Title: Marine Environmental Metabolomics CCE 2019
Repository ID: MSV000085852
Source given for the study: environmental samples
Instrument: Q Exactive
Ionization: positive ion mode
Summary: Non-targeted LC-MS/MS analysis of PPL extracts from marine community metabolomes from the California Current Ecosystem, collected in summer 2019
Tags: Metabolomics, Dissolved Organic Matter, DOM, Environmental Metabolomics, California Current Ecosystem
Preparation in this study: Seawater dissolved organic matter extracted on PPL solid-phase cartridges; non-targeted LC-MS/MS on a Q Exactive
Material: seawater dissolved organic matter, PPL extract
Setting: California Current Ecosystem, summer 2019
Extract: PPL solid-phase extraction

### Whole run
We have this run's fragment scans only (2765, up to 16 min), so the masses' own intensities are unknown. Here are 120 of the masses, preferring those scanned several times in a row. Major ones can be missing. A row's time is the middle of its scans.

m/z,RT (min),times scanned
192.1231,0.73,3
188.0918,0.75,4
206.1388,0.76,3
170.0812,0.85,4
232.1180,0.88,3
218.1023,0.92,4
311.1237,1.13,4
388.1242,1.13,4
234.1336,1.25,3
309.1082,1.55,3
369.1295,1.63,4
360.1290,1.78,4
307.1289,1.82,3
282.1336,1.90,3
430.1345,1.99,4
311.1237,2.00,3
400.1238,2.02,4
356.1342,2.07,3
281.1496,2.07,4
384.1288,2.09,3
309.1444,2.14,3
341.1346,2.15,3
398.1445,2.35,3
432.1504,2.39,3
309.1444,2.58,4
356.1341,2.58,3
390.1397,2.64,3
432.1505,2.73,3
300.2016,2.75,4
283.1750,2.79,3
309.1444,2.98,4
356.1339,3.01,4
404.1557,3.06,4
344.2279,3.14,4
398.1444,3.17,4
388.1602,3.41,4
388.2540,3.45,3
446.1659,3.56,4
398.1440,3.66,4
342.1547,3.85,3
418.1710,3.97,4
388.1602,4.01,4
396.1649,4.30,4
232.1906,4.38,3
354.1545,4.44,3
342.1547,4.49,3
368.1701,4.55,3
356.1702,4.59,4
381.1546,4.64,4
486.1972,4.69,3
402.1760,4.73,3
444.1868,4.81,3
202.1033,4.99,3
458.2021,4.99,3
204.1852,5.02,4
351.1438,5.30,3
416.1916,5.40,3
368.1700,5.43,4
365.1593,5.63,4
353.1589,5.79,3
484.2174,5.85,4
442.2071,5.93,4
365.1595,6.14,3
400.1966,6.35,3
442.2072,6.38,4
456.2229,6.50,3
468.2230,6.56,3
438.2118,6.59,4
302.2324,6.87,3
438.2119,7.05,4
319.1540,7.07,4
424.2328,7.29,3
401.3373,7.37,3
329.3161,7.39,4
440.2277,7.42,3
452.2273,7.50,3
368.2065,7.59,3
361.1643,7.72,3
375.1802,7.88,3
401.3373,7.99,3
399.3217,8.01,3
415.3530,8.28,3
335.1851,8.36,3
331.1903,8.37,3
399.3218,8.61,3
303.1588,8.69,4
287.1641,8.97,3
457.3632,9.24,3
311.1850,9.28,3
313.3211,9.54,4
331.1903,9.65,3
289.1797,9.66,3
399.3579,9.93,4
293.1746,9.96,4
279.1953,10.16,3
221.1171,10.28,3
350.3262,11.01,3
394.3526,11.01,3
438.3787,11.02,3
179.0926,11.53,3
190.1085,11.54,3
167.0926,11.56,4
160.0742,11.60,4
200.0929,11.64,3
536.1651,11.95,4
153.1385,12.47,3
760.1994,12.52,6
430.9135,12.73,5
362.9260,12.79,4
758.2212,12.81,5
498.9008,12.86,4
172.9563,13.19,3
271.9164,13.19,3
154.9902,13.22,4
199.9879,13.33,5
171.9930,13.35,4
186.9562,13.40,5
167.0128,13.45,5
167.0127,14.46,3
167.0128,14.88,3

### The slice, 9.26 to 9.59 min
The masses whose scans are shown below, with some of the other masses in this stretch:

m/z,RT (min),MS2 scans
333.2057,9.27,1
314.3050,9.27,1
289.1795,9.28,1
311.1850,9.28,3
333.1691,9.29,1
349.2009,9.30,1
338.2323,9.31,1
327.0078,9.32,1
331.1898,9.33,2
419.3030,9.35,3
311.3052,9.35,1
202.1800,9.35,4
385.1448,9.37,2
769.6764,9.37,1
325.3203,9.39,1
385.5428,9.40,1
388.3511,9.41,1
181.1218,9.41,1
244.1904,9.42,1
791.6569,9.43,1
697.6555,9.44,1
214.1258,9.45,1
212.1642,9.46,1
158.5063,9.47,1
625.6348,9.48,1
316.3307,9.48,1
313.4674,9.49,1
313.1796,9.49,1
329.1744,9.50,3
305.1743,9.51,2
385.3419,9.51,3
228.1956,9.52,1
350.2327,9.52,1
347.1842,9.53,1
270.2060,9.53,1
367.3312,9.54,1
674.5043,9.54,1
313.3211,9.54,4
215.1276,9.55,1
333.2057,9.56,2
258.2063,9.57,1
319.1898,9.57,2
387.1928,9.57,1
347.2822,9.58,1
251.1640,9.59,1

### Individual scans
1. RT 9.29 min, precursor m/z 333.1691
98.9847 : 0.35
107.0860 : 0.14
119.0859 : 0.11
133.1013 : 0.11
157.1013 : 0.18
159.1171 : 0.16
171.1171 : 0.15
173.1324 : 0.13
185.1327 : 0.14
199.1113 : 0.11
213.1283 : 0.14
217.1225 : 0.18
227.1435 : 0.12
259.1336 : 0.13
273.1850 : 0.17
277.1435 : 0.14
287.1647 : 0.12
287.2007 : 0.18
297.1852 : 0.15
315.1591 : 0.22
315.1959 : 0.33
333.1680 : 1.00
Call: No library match. No confident formula. Precursor loses H2O to 315.1591, CH2O2 to 287.1647, C6H10O5 to 171.1171. Fragments with one fitting formula: 171.1171 C13H15+, 159.1171 C12H15+, 157.1013 C12H13+, 133.1013 C10H13+, 119.0859 C9H11+, 107.0860 C8H11+.

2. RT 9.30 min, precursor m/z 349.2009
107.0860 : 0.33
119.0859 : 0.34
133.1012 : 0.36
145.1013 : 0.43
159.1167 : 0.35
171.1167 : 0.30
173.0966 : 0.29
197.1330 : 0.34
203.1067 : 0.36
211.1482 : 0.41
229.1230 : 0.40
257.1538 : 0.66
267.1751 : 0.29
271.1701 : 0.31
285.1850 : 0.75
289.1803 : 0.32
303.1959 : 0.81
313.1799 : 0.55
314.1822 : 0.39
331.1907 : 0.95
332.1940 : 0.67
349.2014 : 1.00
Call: Composition C20H29O5+; not identified further. (p = 1.00).
Peaks:
  349.2014: C20H29O5+ precursor
  331.1907: C20H27O4+
  313.1799: C20H25O3+
  303.1959: C19H27O3+
  289.1803: C18H25O3+
  285.1850: C19H25O2+
  271.1701: C18H23O2+
  267.1751: C19H23O+
  257.1538: C17H21O2+
  229.1230: C15H17O2+
  211.1482: C16H19+
  203.1067: C13H15O2+
  197.1330: C15H17+
  173.0966: C12H13O+
  171.1167: C13H15+
  159.1167: C12H15+
  145.1013: C11H13+
  133.1012: C10H13+
  119.0859: C9H11+
  107.0860: C8H11+

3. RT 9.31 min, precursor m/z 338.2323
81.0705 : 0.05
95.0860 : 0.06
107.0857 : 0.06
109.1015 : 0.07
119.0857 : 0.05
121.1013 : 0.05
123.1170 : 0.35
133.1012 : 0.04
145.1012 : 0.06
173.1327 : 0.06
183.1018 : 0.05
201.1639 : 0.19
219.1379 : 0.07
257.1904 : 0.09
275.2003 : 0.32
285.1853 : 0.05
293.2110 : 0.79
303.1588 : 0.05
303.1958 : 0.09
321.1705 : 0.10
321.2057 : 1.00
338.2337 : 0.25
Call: C19H32NO4+; most likely C19H28O4 as [M+NH4]+. No structure assigned.

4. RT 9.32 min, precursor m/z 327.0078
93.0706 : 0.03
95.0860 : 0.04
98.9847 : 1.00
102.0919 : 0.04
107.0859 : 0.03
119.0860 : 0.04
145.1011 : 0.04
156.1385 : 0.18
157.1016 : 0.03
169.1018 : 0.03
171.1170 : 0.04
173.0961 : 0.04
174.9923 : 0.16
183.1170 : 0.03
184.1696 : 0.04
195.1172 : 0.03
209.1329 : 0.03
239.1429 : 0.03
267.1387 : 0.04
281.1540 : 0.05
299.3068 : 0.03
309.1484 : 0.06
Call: Composition C9H19Cl3O4P+; not identified further. This scan alone may not settle the call.

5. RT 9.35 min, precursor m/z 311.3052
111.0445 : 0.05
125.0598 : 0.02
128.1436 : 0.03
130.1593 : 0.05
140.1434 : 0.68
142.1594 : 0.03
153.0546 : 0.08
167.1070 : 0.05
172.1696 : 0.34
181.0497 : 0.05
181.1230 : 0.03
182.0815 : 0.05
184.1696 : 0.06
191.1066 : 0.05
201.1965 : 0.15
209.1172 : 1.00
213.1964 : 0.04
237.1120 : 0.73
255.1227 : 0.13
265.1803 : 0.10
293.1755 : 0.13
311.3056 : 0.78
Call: Best ion formula, uncertain: C19H39N2O+. This ion alone may not settle the call. Some main peaks are unassigned, so the spectrum may be mixed.

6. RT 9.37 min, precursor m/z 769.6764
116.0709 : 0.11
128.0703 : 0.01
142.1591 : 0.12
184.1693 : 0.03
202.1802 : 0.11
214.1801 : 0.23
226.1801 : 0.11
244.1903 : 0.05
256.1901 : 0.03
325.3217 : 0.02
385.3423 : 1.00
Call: Possibly a dimer of the ion at 385.3423. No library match. No confident formula. Fragments with one fitting formula: 142.1591 C9H20N+, 116.0709 C5H10NO2+.

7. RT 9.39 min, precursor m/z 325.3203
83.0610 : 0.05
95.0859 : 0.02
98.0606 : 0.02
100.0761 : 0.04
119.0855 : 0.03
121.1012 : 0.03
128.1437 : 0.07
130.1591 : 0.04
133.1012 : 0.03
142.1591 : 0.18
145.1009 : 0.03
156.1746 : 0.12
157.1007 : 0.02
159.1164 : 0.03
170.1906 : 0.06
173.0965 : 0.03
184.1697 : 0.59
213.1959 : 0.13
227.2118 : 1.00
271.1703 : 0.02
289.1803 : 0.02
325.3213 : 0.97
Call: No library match. Ranked ion formulas (unconfirmed): C20H41N2O+, score 0.24. Fragments with one fitting formula: 170.1906 C11H24N+, 142.1591 C9H20N+, 128.1437 C8H18N+, 83.0610 C4H7N2+.

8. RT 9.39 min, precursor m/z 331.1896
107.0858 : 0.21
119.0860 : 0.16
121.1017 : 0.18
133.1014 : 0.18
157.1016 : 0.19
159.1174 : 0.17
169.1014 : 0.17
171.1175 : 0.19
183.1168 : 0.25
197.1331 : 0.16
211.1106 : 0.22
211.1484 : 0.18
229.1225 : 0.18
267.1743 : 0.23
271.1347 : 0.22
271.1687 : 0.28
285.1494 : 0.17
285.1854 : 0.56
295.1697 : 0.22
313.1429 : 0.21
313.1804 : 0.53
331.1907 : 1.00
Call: Composition C20H27O4+; not identified further. (p = 1.00).
Peaks:
  331.1907: C20H27O4+ precursor
  313.1804: C20H25O3+
  295.1697: C20H23O2+
  285.1854: C19H25O2+
  285.1494: C18H21O3+
  271.1347: C17H19O3+
  267.1743: C19H23O+
  229.1225: C15H17O2+
  211.1484: C16H19+
  197.1331: C15H17+
  183.1168: C14H15+
  171.1175: C13H15+
  169.1014: C13H13+
  159.1174: C12H15+
  157.1016: C12H13+
  133.1014: C10H13+
  121.1017: C9H13+
  119.0860: C9H11+
  107.0858: C8H11+

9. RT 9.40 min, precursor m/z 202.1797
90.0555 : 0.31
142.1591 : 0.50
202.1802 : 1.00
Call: C11H24NO2+; most likely C11H23NO2 as [M+H]+. No structure assigned. (p = 0.97). Likely class: Carboxylic acids and derivatives.
Peaks:
  202.1802: C11H24NO2+ precursor
  142.1591: C9H20N+
  90.0555: C3H8NO2+

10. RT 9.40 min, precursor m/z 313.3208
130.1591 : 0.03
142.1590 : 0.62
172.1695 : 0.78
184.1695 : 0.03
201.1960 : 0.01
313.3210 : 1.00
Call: C19H41N2O+; most likely C19H40N2O as [M+H]+. No structure assigned. (p = 1.00). Likely class: Carboxylic acids and derivatives.
Chance of each structure for C19H40N2O [M+H]+:
  CCCCCCCCNCCC(=O)NCCCCCCCC (in silico): 0.10
  none of these: 0.90
Peaks:
  313.3210: C19H41N2O+ precursor
  172.1695: C10H22NO+
  142.1590: C9H20N+

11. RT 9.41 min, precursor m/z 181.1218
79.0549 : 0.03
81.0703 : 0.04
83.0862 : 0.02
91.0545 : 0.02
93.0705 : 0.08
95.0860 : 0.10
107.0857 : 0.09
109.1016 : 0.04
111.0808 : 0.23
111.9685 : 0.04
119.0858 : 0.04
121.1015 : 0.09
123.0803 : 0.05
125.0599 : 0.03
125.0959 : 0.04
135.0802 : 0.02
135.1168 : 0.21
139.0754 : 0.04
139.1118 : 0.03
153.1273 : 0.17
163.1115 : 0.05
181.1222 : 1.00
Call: C11H17O2+; most likely C11H16O2 as [M+H]+. No structure assigned. (p = 0.88).
Peaks:
  181.1222: C11H17O2+ precursor
  163.1115: C11H15O+
  153.1273: C10H17O+
  139.1118: C9H15O+
  139.0754: C8H11O2+
  135.1168: C10H15+
  135.0802: C9H11O+
  125.0959: C8H13O+
  125.0599: C7H9O2+
  123.0803: C8H11O+
  121.1015: C9H13+
  119.0858: C9H11+
  111.0808: C7H11O+
  109.1016: C8H13+
  107.0857: C8H11+
  95.0860: C7H11+
  93.0705: C7H9+
  91.0545: C7H7+
  83.0862: C6H11+
  81.0703: C6H9+
  79.0549: C6H7+

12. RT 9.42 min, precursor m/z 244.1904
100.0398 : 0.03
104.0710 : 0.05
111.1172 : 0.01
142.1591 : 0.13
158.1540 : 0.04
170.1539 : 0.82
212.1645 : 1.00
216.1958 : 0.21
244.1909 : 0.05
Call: C13H26NO3+; most likely C13H25NO3 as [M+H]+. No structure assigned. (p = 0.99). Likely class: Carboxylic acids and derivatives.
Chance of each structure for C13H25NO3 [M+H]+:
  CCCCCCCCN(C=O)CCC(=O)OC (in silico): 0.14
  none of these: 0.86
Peaks:
  244.1909: C13H26NO3+ precursor
  216.1958: C12H26NO2+
  212.1645: C12H22NO2+
  170.1539: C10H20NO+
  142.1591: C9H20N+
  104.0710: C4H10NO2+

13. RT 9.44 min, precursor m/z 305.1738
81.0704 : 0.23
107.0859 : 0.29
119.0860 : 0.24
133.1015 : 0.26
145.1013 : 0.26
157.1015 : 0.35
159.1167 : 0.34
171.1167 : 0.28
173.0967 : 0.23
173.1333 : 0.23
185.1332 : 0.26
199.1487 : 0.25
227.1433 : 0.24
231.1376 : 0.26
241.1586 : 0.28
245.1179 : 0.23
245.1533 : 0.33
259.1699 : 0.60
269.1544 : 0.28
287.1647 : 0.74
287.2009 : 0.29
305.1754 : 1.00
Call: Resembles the [M+H]+ spectrum of parthenolide (C=C1C(=O)OC2C1CCC(C)=CCCC1(C)OC21, m/z 249.1485); the precursor differs by +C3H4O. So [M+H]+ of C18H24O4. The scaffold is a hypothesis.
Peaks:
  305.1754: C18H25O4+ precursor
  287.1647: C18H23O3+
  269.1544: C18H21O2+
  259.1699: C17H23O2+
  245.1179: C15H17O3+
  241.1586: C17H21O+
  227.1433: C16H19O+
  185.1332: C14H17+
  173.0967: C12H13O+
  171.1167: C13H15+
  159.1167: C12H15+
  157.1015: C12H13+
  145.1013: C11H13+
  133.1015: C10H13+
  119.0860: C9H11+
  107.0859: C8H11+
  81.0704: C6H9+

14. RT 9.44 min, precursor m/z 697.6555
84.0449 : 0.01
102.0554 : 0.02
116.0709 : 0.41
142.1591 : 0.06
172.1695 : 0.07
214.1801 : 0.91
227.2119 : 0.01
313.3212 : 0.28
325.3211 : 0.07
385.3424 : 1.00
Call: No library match. No confident formula. Fragments with one fitting formula: 142.1591 C9H20N+, 116.0709 C5H10NO2+.

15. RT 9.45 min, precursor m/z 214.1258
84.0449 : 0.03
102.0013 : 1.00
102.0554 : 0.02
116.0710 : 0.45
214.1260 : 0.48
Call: C11H20NOS+; most likely C11H19NOS as [M+H]+. No structure assigned. (p = 0.74).
Chance of each structure for C11H19NOS [M+H]+:
  Octhilinone, CCCCCCCCn1sccc1=O: 0.22
  none of these: 0.78
Peaks:
  214.1260: C11H20NOS+ precursor
  102.0013: C3H4NOS+

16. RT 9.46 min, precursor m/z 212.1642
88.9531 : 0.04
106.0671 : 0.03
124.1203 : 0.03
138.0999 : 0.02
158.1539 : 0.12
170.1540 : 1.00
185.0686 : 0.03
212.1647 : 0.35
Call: Composition C12H22NO2+; not identified further. (p = 0.98).
Peaks:
  212.1647: C12H22NO2+ precursor
  170.1540: C10H20NO+
  158.1539: C9H20NO+

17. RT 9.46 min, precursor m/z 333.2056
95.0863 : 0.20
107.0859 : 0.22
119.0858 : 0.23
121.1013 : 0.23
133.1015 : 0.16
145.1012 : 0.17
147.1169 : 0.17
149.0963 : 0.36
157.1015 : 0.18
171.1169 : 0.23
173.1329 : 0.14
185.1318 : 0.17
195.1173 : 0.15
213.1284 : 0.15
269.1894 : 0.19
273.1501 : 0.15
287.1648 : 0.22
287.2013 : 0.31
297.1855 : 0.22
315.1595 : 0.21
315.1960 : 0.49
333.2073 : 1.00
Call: Composition C20H29O4+; not identified further. (p = 1.00).
Peaks:
  333.2073: C20H29O4+ precursor
  315.1960: C20H27O3+
  297.1855: C20H25O2+
  287.2013: C19H27O2+
  287.1648: C18H23O3+
  273.1501: C17H21O3+
  213.1284: C15H17O+
  173.1329: C13H17+
  171.1169: C13H15+
  157.1015: C12H13+
  149.0963: C10H13O+
  147.1169: C11H15+
  145.1012: C11H13+
  133.1015: C10H13+
  121.1013: C9H13+
  119.0858: C9H11+
  107.0859: C8H11+
  95.0863: C7H11+

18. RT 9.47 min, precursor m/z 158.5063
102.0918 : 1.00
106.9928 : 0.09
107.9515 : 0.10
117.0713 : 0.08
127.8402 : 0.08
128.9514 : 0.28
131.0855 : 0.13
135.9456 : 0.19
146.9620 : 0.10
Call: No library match. No confident formula.

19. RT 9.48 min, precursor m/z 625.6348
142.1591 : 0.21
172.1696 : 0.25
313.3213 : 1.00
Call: Comes out with scan 10, and together they fit one molecule, C19H40N2O, as [M+H]+ there and [2M+H]+ here. The ion is then C38H81N4O2+.
Peaks:
  313.3213: C19H41N2O+
  172.1696: C10H22NO+
  142.1591: C9H20N+

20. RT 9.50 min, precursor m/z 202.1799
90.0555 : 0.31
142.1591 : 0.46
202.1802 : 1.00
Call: C11H24NO2+; most likely C11H23NO2 as [M+H]+. No structure assigned. (p = 0.97). Likely class: Carboxylic acids and derivatives.
Peaks:
  202.1802: C11H24NO2+ precursor
  142.1591: C9H20N+
  90.0555: C3H8NO2+

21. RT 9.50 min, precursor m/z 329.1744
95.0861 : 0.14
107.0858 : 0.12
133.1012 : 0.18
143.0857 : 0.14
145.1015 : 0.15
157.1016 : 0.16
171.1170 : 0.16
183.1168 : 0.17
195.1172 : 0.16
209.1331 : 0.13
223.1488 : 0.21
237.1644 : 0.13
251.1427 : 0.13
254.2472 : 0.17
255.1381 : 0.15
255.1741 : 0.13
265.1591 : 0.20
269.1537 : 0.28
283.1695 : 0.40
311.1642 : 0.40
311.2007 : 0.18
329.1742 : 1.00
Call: Composition C20H25O4+; not identified further. (p = 1.00).
Peaks:
  329.1742: C20H25O4+ precursor
  311.1642: C20H23O3+
  283.1695: C19H23O2+
  269.1537: C18H21O2+
  265.1591: C19H21O+
  255.1381: C17H19O2+
  237.1644: C18H21+
  223.1488: C17H19+
  209.1331: C16H17+
  195.1172: C15H15+
  183.1168: C14H15+
  171.1170: C13H15+
  157.1016: C12H13+
  145.1015: C11H13+
  143.0857: C11H11+
  133.1012: C10H13+
  107.0858: C8H11+
  95.0861: C7H11+

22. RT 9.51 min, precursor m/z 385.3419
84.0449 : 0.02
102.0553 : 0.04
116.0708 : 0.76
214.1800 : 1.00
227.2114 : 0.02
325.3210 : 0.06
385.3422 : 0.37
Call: C22H45N2O3+; most likely C22H44N2O3 as [M+H]+. No structure assigned. (p = 0.99). Likely class: Organonitrogen compounds.
Peaks:
  385.3422: C22H45N2O3+ precursor
  214.1800: C12H24NO2+
  116.0708: C5H10NO2+

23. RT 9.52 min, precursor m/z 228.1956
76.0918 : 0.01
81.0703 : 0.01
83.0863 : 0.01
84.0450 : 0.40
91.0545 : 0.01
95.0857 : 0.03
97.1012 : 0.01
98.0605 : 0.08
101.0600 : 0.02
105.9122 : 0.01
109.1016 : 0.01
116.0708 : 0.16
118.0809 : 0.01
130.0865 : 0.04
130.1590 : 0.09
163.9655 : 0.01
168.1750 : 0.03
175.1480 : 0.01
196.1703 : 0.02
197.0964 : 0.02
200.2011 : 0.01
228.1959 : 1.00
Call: C13H26NO2+; most likely C13H25NO2 as [M+H]+. No structure assigned. (p = 0.90).
Chance of each structure for C13H25NO2 [M+H]+:
  methyl 3-(octylamino)but-2-enoate, CCCCCCCCNC(C)=CC(=O)OC: 0.16
  none of these: 0.84
Peaks:
  228.1959: C13H26NO2+ precursor
  196.1703: C12H22NO+
  168.1750: C11H22N+
  130.1590: C8H20N+
  130.0865: C6H12NO2+
  116.0708: C5H10NO2+
  101.0600: C5H9O2+
  98.0605: C5H8NO+
  95.0857: C7H11+
  84.0450: C4H6NO+

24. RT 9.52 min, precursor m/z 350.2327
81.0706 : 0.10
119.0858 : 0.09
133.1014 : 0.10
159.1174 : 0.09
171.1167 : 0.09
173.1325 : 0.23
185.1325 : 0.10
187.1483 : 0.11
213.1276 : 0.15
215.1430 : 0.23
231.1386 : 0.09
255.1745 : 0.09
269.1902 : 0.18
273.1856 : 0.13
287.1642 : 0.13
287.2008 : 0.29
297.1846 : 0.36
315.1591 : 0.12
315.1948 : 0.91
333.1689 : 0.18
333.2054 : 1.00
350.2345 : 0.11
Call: C20H32NO4+; most likely C20H28O4 as [M+NH4]+. No structure assigned.

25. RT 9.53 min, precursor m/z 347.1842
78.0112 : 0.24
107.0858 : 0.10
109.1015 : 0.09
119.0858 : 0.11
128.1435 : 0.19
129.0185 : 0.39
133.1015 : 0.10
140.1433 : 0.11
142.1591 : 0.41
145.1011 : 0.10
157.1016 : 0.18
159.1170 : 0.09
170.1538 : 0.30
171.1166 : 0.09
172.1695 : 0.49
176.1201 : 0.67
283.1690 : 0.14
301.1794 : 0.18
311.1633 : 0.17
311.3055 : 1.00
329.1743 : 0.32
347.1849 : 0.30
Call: Composition C20H27O5+; not identified further.

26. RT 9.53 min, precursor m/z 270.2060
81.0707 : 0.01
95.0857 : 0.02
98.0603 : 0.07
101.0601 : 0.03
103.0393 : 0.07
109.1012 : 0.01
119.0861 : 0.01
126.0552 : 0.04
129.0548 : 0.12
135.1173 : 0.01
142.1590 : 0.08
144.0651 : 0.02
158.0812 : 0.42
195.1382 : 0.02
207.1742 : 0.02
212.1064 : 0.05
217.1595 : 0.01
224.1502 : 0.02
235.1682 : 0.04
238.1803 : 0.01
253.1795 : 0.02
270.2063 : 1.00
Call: C15H28NO3+; most likely C15H27NO3 as [M+H]+. No structure assigned. (p = 0.76).
Peaks:
  270.2063: C15H28NO3+ precursor
  207.1742: C14H23O+
  158.0812: C7H12NO3+
  144.0651: C6H10NO3+
  142.1590: C9H20N+
  129.0548: C6H9O3+
  126.0552: C6H8NO2+
  103.0393: C4H7O3+
  101.0601: C5H9O2+
  98.0603: C5H8NO+
  95.0857: C7H11+

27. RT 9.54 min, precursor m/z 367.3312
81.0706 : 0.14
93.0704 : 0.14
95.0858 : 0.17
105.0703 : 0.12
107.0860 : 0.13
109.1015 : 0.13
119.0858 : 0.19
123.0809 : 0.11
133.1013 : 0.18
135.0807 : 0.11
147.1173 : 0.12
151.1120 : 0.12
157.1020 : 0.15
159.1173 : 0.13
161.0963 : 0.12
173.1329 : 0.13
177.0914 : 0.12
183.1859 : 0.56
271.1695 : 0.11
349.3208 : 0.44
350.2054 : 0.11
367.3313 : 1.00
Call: [M+H]+ of C22H42N2O2; best candidate, uncertain: 1,13-diazacyclotetracosane-2,14-dione, O=C1CCCCCCCCCCNC(=O)CCCCCCCCCCN1. This scan alone may not settle the call. (p = 0.70).
Chance of each structure for C22H42N2O2 [M+H]+:
  1,13-diazacyclotetracosane-2,14-dione, O=C1CCCCCCCCCCNC(=O)CCCCCCCCCCN1: 0.70
  none of these: 0.30
Peaks:
  367.3313: C22H43N2O2+ precursor
  183.1859: C11H23N2+
  177.0914: C11H13O2+
  173.1329: C13H17+
  161.0963: C11H13O+
  159.1173: C12H15+
  157.1020: C12H13+
  151.1120: C10H15O+
  147.1173: C11H15+
  135.0807: C9H11O+
  133.1013: C10H13+
  123.0809: C8H11O+
  119.0858: C9H11+
  109.1015: C8H13+
  107.0860: C8H11+
  105.0703: C8H9+
  95.0858: C7H11+
  93.0704: C7H9+
  81.0706: C6H9+

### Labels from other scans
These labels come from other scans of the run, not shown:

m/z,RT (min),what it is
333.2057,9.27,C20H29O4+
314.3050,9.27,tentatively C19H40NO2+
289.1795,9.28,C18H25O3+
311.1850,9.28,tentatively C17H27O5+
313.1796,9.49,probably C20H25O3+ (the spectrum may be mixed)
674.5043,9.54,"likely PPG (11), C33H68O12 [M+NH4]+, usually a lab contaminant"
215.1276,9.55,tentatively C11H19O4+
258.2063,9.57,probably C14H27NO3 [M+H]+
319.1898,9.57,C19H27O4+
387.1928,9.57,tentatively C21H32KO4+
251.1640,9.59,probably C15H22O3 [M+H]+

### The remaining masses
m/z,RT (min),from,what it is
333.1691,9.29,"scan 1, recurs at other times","unlabelled (perhaps background, or a peak's tail)"
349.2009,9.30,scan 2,C20H29O5+
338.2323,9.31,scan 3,probably C19H28O4 [M+NH4]+
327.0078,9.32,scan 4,probably C9H19Cl3O4P+
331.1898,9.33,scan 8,C20H27O4+
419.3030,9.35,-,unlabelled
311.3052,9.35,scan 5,tentatively C19H39N2O+ (the spectrum may be mixed)
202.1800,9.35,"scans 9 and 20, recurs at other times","probably C11H23NO2 [M+H]+ (perhaps background, or a peak's tail)"
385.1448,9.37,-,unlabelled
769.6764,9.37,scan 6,unlabelled
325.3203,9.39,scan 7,unlabelled
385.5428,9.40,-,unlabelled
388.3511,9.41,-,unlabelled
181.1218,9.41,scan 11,probably C11H16O2 [M+H]+
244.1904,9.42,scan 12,probably C13H25NO3 [M+H]+
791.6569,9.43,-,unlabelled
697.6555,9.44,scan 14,unlabelled
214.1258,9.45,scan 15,probably C11H19NOS [M+H]+
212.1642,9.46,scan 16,C12H22NO2+
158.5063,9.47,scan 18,unlabelled
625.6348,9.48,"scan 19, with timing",probably [2M+H]+ of the molecule that gives 313.3211 (C19H40N2O)
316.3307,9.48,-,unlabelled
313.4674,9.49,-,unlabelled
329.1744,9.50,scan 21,C20H25O4+
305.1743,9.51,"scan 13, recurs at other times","probably C18H24O4 [M+H]+ (perhaps background, or a peak's tail)"
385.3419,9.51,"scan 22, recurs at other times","probably C22H44N2O3 [M+H]+ (perhaps background, or a peak's tail)"
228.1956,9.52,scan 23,probably C13H25NO2 [M+H]+
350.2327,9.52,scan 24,probably C20H28O4 [M+NH4]+
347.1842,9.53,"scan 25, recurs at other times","probably C20H27O5+ (perhaps background, or a peak's tail)"
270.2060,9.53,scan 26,probably C15H27NO3 [M+H]+
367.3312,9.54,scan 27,"tentatively 1,13-diazacyclotetracosane-2,14-dione, C22H42N2O2 [M+H]+, usually a lab contaminant"
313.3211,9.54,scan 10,probably C19H40N2O [M+H]+
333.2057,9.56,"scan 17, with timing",probably [M+H]+ of the molecule that gives 350.2327 (C20H28O4)
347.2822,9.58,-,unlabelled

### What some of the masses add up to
- At 9.52 min, 2 masses probably come from one molecule, C20H28O4: 350.2327 [M+NH4]+ and 333.2057 [M+H]+.
- At 9.54 min, 2 masses probably come from one molecule, C19H40N2O: 313.3211 [M+H]+ and 625.6348 [2M+H]+.